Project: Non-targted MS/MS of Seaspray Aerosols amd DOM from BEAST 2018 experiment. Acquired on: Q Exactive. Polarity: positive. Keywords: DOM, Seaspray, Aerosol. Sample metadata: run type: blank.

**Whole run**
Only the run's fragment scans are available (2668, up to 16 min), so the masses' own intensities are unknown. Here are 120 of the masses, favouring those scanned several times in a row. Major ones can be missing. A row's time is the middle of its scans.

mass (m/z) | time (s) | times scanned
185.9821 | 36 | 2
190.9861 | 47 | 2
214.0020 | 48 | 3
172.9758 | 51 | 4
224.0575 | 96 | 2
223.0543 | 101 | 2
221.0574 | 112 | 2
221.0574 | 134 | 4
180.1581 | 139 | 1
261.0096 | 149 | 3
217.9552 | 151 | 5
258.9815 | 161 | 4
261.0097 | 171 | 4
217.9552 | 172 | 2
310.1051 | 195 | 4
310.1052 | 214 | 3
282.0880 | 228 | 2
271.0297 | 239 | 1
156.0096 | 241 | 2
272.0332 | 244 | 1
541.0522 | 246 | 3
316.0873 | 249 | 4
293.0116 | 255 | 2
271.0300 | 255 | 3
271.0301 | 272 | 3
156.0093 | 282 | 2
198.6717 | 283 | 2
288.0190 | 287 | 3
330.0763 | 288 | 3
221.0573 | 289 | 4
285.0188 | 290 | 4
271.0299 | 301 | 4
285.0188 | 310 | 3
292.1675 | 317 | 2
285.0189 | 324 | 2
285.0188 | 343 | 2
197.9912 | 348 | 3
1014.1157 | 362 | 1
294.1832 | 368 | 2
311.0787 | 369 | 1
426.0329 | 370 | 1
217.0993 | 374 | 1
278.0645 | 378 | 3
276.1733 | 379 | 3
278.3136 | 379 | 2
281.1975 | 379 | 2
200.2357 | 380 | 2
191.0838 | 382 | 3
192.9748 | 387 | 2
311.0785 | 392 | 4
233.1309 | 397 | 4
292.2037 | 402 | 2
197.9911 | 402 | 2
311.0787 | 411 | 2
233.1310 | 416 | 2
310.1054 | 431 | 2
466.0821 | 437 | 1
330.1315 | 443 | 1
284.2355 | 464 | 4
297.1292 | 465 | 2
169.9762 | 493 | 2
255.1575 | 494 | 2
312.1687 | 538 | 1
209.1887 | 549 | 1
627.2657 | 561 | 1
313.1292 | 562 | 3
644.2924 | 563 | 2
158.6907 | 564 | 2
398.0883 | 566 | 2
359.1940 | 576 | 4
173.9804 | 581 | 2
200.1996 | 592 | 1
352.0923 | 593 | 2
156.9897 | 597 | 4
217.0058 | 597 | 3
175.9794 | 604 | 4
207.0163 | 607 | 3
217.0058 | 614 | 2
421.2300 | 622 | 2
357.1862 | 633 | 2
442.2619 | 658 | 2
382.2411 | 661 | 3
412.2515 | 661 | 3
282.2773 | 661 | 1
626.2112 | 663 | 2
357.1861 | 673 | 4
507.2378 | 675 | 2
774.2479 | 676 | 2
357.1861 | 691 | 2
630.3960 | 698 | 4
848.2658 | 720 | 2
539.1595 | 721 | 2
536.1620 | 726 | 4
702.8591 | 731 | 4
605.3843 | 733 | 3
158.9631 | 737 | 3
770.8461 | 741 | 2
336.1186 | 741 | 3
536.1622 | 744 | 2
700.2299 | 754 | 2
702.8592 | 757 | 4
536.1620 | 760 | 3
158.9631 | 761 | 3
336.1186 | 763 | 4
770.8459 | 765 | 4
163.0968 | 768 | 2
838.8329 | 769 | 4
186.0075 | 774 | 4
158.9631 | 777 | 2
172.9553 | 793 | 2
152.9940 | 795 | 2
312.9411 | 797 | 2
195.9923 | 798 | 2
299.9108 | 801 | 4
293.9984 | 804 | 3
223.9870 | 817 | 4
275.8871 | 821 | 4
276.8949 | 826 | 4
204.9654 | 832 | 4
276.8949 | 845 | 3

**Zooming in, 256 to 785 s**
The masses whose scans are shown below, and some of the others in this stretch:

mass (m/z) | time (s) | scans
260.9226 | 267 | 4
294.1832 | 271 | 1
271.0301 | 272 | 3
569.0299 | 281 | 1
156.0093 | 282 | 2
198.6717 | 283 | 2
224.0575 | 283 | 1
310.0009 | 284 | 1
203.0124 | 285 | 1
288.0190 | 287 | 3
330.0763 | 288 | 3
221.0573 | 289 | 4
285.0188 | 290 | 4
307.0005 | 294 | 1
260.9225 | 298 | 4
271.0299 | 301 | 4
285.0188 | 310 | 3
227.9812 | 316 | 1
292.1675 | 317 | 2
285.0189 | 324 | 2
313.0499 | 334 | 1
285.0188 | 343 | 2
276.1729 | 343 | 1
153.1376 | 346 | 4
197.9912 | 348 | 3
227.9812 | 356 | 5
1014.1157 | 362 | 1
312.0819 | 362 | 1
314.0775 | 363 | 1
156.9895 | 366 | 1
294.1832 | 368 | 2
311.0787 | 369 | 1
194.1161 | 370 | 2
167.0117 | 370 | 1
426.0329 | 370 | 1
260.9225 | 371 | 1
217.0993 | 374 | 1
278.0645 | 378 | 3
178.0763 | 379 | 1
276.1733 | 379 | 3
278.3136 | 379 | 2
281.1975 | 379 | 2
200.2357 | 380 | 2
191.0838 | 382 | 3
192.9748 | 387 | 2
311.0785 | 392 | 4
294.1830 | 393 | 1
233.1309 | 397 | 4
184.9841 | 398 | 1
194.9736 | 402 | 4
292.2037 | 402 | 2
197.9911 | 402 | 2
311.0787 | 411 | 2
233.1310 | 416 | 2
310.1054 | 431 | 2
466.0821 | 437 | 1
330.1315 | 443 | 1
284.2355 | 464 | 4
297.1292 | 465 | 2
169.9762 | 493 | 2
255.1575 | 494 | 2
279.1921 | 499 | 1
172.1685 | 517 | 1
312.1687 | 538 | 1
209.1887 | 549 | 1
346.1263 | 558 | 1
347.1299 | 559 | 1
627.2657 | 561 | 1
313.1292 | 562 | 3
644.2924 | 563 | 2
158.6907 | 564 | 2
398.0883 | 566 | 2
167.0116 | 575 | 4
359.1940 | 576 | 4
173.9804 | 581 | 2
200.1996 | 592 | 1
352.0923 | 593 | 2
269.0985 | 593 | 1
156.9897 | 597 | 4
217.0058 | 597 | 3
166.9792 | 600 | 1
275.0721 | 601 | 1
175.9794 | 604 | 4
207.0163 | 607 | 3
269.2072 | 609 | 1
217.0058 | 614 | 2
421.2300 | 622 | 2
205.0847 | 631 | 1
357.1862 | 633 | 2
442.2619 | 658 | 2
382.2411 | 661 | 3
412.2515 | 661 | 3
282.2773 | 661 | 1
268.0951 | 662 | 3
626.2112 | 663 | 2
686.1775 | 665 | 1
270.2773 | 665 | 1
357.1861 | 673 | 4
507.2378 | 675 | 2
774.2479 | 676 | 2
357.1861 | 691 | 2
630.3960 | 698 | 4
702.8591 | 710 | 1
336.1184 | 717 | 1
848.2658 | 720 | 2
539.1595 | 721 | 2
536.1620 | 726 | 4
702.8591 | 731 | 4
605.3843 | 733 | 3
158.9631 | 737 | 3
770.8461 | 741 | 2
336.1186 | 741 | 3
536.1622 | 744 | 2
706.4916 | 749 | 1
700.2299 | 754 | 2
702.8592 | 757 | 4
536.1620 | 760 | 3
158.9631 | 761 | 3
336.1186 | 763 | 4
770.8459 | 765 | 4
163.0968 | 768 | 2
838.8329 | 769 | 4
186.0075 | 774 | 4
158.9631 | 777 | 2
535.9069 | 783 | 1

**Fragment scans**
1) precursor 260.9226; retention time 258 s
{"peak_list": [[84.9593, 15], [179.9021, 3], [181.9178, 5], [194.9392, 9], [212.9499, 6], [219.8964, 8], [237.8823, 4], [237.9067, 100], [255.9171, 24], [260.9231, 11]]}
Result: Reads as inorganic or metal-containing ion.

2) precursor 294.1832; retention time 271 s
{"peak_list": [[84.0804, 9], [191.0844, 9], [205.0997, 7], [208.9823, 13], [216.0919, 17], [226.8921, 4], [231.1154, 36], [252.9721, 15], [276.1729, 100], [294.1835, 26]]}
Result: Likely E-10-Hydroxyamitriptyline, CN(C)CCC=C1c2ccccc2CC(O)c2ccccc21 (C20H23NO, [M+H]+).
Peaks:
294.1835: C20H24NO+ precursor
276.1729: C20H22N+ (loss of H2O)
231.1154: C18H15+
216.0919: C17H12+•
205.0997: C16H13+ (loss of C4H11NO)
191.0844: C15H11+
84.0804: C5H10N+
Ranked candidates for C20H23NO [M+H]+:
E-10-Hydroxyamitriptyline, CN(C)CCC=C1c2ccccc2CC(O)c2ccccc21: 73%
CN(C)CCCC1(O)C=c2ccccc2=Cc2ccccc21: 4%
CN(C)CCCC1(O)c2ccccc2C=Cc2ccccc21: 4%
something else: 19%

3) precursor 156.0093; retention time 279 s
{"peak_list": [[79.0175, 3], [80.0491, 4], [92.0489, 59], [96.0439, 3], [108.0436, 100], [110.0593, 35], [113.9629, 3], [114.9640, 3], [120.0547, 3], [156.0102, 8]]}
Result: Unassigned.

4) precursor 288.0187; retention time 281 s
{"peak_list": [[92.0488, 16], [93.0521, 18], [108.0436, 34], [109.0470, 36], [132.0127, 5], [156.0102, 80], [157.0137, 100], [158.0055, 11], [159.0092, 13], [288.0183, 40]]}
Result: The ion is C10H11ClN3O3S+.
Peaks:
288.0183: C10H11ClN3O3S+ precursor
159.0092: C6H7O3S+
156.0102: C6H6NO2S+
108.0436: C6H6NO+
92.0488: C6H6N+

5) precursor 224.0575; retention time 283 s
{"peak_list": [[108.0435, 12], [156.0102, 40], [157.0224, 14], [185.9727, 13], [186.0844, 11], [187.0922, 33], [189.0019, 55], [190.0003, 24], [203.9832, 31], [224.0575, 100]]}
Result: Unassigned.

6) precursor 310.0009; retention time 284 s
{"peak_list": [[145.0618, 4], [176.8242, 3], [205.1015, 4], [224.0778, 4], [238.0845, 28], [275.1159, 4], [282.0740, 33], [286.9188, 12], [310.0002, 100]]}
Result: Best ion formula, uncertain: C10H10ClN3NaO3S+. Another ion of the same compound would help confirm this.

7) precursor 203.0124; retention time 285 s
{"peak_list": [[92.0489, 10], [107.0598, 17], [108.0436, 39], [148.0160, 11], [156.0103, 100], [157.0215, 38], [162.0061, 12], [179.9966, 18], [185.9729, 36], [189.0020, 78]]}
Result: No annotation.

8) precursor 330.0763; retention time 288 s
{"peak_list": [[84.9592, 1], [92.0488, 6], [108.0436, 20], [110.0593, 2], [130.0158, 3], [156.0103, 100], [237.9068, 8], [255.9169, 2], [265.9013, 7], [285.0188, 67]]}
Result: Precursor loses C2H7N to 285.0188.

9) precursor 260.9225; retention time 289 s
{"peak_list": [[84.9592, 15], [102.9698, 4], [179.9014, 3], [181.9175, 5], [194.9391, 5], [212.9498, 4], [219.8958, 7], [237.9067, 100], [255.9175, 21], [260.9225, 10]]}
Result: Reads as inorganic or metal-containing ion.

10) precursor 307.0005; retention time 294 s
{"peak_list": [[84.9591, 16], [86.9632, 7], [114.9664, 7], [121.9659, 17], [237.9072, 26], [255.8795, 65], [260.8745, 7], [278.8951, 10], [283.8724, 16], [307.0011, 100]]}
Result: The ion is C10H9ClN4NaO2S+. Another ion of the same compound would help confirm this.

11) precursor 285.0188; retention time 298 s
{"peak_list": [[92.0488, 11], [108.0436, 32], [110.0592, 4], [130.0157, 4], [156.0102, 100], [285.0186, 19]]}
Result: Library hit: Sulfachloropyridazine; C10H9ClN4O2S; [M+H]+; Nc1ccc(S(=O)(=O)Nc2ccc(Cl)nn2)cc1.
Peaks:
285.0186: C10H10ClN4O2S+ precursor
156.0102: C6H6NO2S+
130.0157: C4H5ClN3+
110.0592: C6H8NO+
108.0436: C6H6NO+
92.0488: C6H6N+

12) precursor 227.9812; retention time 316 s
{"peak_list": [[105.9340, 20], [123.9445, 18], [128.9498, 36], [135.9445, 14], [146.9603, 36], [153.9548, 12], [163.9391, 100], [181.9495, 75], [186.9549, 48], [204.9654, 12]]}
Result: Reads as inorganic or metal-containing ion.

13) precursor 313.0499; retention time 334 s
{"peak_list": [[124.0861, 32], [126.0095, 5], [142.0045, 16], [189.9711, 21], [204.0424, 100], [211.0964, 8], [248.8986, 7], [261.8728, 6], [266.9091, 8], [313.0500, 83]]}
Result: Best ion formula, uncertain: C12H14ClN4O2S+.

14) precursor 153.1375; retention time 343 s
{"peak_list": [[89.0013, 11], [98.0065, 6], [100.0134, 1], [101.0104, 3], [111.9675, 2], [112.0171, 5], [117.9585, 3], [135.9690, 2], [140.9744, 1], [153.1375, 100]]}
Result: Best ion formula, uncertain: C9H17N2+. Another ion of the same compound would help confirm this.

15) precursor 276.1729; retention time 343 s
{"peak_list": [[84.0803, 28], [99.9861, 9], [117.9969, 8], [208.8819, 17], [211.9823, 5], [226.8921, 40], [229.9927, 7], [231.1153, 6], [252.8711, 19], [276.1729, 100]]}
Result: Best ion formula, uncertain: C20H22N+. The call may need more than this one scan.

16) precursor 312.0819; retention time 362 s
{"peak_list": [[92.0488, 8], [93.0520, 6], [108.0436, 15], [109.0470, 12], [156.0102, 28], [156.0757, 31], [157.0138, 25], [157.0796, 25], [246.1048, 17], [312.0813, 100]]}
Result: Unassigned.

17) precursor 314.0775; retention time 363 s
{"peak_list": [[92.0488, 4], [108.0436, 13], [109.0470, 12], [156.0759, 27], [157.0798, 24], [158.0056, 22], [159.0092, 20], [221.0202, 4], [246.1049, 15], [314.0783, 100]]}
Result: Unknown.

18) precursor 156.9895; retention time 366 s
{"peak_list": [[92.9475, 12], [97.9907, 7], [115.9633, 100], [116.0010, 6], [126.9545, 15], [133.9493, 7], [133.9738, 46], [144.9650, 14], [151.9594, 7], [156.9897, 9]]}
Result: Reads as inorganic or metal-containing ion.

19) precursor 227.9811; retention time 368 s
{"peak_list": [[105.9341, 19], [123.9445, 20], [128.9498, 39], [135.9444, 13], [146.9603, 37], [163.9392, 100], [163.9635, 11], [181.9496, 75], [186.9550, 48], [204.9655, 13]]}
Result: Reads as inorganic or metal-containing ion.

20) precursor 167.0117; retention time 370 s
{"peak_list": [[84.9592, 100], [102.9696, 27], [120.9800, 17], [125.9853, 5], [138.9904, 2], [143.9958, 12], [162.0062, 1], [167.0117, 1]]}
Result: Reads as inorganic or metal-containing ion.

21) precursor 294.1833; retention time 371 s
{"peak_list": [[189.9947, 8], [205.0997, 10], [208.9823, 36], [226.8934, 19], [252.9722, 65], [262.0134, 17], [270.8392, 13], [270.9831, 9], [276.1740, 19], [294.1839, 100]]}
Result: The ion is C20H24NO+. Another ion of the same compound would help confirm this. Some main peaks are unassigned, so the spectrum may be mixed.

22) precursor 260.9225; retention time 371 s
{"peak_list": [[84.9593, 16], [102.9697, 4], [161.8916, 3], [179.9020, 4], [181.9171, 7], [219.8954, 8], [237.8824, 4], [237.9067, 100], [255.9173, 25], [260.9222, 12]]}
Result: Reads as inorganic or metal-containing ion.

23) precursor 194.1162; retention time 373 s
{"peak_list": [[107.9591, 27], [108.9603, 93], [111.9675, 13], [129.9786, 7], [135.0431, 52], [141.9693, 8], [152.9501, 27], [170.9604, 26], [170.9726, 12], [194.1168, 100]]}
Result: The ion is C11H16NO2+. Some main peaks are unassigned, so the spectrum may be mixed.

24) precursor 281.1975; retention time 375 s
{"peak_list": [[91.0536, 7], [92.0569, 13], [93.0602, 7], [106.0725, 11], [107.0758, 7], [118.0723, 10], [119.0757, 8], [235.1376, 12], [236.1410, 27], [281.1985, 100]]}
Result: Precursor loses C2H7N to 236.1410.

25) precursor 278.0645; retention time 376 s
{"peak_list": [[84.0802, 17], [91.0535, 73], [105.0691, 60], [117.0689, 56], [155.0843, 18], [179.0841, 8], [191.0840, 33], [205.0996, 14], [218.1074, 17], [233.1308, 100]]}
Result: Unassigned.

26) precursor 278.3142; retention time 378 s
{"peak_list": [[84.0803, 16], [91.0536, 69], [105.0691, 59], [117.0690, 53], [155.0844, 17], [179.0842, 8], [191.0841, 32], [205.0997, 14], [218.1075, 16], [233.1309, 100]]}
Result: Unknown.

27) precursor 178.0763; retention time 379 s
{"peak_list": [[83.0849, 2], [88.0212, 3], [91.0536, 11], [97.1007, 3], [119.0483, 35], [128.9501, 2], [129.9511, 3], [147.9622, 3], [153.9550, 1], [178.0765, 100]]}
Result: No annotation.

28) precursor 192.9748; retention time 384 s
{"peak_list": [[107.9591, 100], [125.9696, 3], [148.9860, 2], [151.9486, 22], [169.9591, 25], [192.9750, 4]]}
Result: Reads as inorganic or metal-containing ion.

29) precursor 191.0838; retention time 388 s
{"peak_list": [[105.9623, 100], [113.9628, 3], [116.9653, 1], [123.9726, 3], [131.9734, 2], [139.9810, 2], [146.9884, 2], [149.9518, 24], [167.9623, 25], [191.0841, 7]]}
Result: The ion is C15H11+. May be an in-source fragment. Some main peaks are unassigned, so the spectrum may be mixed.

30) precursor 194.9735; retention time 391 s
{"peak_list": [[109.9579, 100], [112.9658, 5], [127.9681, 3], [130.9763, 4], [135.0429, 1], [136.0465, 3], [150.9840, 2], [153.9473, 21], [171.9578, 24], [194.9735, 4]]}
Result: Reads as inorganic or metal-containing ion.

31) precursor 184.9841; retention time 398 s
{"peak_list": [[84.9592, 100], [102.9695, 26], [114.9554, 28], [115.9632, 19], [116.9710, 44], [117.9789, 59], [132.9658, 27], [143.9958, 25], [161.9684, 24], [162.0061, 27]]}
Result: Reads as inorganic or metal-containing ion.

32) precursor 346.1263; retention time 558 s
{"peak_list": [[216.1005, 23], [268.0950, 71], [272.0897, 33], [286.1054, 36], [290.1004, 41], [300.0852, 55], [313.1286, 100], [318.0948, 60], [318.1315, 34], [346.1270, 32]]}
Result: Best ion formula, uncertain: C18H20NO6+.
Peaks:
346.1270: C18H20NO6+ precursor
318.1315: C17H20NO5+ (loss of CO)
318.0948: C16H16NO6+ (loss of C2H4)
300.0852: C16H14NO5+ (loss of C2H6O)
290.1004: C15H16NO5+ (loss of C3H4O)
286.1054: C16H16NO4+ (loss of C2H4O2)
272.0897: C15H14NO4+ (loss of C3H6O2)
268.0950: C16H14NO3+ (loss of C2H6O3)
216.1005: C13H14NO2+

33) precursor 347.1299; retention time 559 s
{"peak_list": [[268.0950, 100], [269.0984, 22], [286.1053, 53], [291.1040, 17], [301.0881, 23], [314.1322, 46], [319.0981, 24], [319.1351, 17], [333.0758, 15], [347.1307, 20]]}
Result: Precursor loses CO to 319.1351, C2H4 to 319.0981, C2H6O to 301.0881.

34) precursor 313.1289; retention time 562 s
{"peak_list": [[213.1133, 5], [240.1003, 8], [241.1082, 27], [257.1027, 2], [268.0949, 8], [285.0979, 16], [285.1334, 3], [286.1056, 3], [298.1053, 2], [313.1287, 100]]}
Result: Precursor loses CO to 285.1334, C2H4 to 285.0979. Formula candidates: C14H22N2O4P+, score 0.09.

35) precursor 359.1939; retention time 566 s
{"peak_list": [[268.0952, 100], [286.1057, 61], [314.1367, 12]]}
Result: Best ion formula, uncertain: C20H27N2O4+. Some main peaks are unassigned, so the spectrum may be mixed.

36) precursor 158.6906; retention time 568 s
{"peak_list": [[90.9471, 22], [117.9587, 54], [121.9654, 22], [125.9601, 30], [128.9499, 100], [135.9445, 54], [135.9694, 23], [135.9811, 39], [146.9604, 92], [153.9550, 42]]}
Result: Reads as inorganic or metal-containing ion.

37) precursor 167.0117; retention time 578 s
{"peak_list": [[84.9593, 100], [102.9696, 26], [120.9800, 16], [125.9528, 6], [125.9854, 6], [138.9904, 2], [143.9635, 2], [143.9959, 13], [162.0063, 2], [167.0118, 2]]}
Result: Reads as inorganic or metal-containing ion.

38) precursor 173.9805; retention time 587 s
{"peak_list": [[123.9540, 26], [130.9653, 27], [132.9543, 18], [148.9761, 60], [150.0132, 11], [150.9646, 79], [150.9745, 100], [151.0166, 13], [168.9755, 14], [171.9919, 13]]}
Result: Reads as inorganic or metal-containing ion.

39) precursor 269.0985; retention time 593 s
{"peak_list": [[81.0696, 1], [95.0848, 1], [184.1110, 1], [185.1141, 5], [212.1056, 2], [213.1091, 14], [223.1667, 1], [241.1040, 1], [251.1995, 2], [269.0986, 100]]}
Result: Unknown.

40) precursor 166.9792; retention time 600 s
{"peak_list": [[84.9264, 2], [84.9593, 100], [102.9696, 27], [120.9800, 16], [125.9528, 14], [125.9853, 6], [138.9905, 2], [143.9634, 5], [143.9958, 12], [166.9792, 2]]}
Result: Reads as inorganic or metal-containing ion.

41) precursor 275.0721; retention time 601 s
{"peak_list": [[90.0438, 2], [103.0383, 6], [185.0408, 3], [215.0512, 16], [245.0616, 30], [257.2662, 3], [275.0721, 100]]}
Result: Best ion formula, uncertain: C9H16NaO8+.
Peaks:
275.0721: C9H16NaO8+ precursor
245.0616: C8H14NaO7+ (loss of CH2O)
215.0512: C7H12NaO6+ (loss of C2H4O2)
185.0408: C6H10NaO5+ (loss of C3H6O3)
103.0383: C4H7O3+
Ranked candidates for C9H16O8 [M+Na]+:
acetyloxymethoxymethoxymethoxymethoxymethyl acetate, CC(=O)OCOCOCOCOCOC(C)=O: 28%
something else: 72%

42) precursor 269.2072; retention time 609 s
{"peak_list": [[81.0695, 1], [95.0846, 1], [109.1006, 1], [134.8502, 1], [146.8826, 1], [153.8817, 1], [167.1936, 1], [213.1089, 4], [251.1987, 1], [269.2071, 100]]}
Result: The ion is C14H30NaO3+. Another ion of the same compound would help confirm this.

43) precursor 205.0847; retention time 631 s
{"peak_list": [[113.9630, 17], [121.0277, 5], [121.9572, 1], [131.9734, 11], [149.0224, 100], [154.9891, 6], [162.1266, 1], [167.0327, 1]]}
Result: Tentatively Monobutyl phthalate, CCCCOC(=O)c1ccccc1C(=O)O (C12H14O4, [M+H-H2O]+).
Peaks:
149.0224: C8H5O3+ (loss of C4H8)
121.0277: C7H5O2+ (loss of C5H8O)
Ranked candidates for C12H14O4 [M+H-H2O]+:
Monobutyl phthalate, CCCCOC(=O)c1ccccc1C(=O)O: 68%
something else: 32%

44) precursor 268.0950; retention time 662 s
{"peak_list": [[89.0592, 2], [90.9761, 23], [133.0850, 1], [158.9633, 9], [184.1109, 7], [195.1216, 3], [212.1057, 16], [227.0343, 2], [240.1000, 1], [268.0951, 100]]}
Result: Best ion formula, uncertain: C16H14NO3+.

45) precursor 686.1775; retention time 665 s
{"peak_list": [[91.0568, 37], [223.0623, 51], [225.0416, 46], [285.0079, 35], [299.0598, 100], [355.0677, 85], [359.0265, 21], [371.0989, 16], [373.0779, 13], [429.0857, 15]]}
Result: Reads as siloxane background ion.

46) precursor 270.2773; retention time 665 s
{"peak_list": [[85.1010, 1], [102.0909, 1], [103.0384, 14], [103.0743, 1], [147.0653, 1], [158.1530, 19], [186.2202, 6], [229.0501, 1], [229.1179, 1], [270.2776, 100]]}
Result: The ion is C17H36NO+. This scan alone may not settle the call.
Peaks:
270.2776: C17H36NO+ precursor
186.2202: C12H28N+ (loss of C5H8O)
158.1530: C9H20NO+
102.0909: C5H12NO+
85.1010: C6H13+
Ranked candidates for C17H35NO [M+H]+:
N-octylnonanamide, CCCCCCCCNC(=O)CCCCCCCC: 19%
something else: 81%

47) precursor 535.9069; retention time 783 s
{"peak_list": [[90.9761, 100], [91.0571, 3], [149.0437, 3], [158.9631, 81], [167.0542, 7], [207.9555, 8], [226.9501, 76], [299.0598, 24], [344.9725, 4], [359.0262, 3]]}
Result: Reads as inorganic or metal-containing ion.

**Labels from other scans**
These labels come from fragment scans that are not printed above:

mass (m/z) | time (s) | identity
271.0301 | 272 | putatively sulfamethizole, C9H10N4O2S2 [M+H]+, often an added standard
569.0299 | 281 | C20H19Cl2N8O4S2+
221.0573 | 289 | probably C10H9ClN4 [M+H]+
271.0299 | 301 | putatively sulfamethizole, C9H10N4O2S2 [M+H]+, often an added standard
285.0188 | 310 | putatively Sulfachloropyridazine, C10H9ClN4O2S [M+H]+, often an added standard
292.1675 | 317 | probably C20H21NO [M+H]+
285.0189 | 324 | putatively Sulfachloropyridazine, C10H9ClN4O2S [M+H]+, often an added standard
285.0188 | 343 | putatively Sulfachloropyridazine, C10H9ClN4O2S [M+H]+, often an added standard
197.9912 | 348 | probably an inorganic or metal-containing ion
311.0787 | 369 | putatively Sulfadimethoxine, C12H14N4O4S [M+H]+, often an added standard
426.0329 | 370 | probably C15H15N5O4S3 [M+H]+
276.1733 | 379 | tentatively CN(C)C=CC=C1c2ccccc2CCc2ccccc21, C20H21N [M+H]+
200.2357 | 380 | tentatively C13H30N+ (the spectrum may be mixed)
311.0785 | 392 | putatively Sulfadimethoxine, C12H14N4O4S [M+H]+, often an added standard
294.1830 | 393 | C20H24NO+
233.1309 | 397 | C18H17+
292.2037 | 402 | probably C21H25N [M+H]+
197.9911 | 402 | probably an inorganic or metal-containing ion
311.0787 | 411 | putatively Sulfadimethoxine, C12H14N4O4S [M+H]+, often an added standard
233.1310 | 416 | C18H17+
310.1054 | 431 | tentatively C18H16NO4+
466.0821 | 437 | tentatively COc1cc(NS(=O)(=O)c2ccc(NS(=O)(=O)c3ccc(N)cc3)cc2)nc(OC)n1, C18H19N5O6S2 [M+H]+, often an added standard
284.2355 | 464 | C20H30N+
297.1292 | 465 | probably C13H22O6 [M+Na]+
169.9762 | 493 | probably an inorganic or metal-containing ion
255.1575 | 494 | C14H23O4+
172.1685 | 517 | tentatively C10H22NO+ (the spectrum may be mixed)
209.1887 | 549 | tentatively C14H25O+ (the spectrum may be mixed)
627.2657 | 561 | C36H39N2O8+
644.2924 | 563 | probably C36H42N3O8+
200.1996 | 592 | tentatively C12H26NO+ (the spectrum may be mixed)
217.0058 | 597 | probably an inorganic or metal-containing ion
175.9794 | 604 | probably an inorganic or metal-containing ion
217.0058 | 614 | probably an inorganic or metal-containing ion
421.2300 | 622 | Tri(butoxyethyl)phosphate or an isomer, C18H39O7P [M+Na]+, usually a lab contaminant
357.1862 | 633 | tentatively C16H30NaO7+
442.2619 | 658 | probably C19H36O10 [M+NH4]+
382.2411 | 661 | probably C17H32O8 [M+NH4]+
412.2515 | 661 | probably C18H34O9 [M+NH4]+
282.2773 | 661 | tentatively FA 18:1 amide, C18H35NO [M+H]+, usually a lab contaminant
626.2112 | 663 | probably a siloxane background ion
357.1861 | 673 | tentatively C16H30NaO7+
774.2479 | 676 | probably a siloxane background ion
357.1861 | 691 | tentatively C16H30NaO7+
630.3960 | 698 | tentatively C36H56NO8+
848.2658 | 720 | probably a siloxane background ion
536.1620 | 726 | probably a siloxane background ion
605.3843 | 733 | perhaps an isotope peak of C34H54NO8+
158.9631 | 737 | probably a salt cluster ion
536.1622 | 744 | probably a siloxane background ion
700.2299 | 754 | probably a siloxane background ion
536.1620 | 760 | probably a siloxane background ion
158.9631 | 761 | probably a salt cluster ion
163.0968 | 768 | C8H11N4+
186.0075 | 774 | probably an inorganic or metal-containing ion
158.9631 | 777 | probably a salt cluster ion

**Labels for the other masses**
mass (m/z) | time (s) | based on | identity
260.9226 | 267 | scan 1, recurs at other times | probably an inorganic or metal-containing ion (perhaps background, or a peak's tail)
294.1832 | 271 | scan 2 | likely E-10-Hydroxyamitriptyline, C20H23NO [M+H]+
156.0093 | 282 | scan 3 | no label
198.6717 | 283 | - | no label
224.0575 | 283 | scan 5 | no label
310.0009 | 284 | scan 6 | tentatively C10H10ClN3NaO3S+
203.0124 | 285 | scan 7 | no label
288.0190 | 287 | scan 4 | C10H11ClN3O3S+
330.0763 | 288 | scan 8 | no label
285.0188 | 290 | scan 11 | putatively Sulfachloropyridazine, C10H9ClN4O2S [M+H]+, often an added standard
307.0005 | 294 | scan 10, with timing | probably [M+Na]+ of the molecule that gives 285.0188 (putatively Sulfachloropyridazine), often an added standard
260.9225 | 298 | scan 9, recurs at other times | probably an inorganic or metal-containing ion (perhaps background, or a peak's tail)
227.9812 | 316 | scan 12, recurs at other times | probably an inorganic or metal-containing ion (perhaps background, or a peak's tail)
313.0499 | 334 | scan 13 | tentatively C12H14ClN4O2S+
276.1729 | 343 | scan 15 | tentatively C20H22N+
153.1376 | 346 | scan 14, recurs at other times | tentatively C9H17N2+ (perhaps background, or a peak's tail)
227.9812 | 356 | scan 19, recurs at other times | probably an inorganic or metal-containing ion (perhaps background, or a peak's tail)
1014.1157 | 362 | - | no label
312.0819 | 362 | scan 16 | no label
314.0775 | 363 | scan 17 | no label
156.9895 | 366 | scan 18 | probably an inorganic or metal-containing ion
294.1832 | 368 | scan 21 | probably C20H24NO+ (the spectrum may be mixed)
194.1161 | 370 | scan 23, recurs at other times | probably C11H16NO2+ (the spectrum may be mixed) (perhaps background, or a peak's tail)
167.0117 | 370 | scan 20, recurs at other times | probably an inorganic or metal-containing ion (perhaps background, or a peak's tail)
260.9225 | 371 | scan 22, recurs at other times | probably an inorganic or metal-containing ion (perhaps background, or a peak's tail)
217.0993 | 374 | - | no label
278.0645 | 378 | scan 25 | no label
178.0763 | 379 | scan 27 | no label
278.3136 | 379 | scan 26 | no label
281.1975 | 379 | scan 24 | no label
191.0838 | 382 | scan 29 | probably C15H11+ (the spectrum may be mixed)
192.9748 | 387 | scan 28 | probably an inorganic or metal-containing ion
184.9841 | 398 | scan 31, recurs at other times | probably an inorganic or metal-containing ion (perhaps background, or a peak's tail)
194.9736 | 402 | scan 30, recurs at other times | probably an inorganic or metal-containing ion (perhaps background, or a peak's tail)
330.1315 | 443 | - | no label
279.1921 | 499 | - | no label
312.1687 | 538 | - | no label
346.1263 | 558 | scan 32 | tentatively C18H20NO6+
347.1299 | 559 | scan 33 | no label
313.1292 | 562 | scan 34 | no label
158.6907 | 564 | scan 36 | probably an inorganic or metal-containing ion
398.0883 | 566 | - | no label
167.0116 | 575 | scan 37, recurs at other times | probably an inorganic or metal-containing ion (perhaps background, or a peak's tail)
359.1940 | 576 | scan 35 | tentatively C20H27N2O4+ (the spectrum may be mixed)
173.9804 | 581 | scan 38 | probably an inorganic or metal-containing ion
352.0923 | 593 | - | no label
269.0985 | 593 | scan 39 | no label
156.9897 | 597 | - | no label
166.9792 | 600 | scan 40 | probably an inorganic or metal-containing ion
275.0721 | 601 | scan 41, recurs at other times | tentatively C9H16NaO8+ (perhaps background, or a peak's tail)
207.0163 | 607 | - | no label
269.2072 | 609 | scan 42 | probably C14H30NaO3+
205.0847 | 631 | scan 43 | tentatively Monobutyl phthalate, C12H14O4 [M+H-H2O]+, usually a lab contaminant
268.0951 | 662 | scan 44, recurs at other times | tentatively C16H14NO3+ (perhaps background, or a peak's tail)
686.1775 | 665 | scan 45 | probably a siloxane background ion
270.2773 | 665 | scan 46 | probably C17H36NO+
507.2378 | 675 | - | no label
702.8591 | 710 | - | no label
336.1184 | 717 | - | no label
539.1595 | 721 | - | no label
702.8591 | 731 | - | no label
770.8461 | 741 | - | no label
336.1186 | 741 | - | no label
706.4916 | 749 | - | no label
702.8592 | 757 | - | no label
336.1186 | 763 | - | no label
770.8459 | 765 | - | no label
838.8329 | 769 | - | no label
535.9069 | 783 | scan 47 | probably an inorganic or metal-containing ion

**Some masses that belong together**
- At 290 s, 2 masses probably come from one molecule, putatively Sulfachloropyridazine (C10H9ClN4O2S), often an added standard: 285.0188 [M+H]+ and 307.0005 [M+Na]+.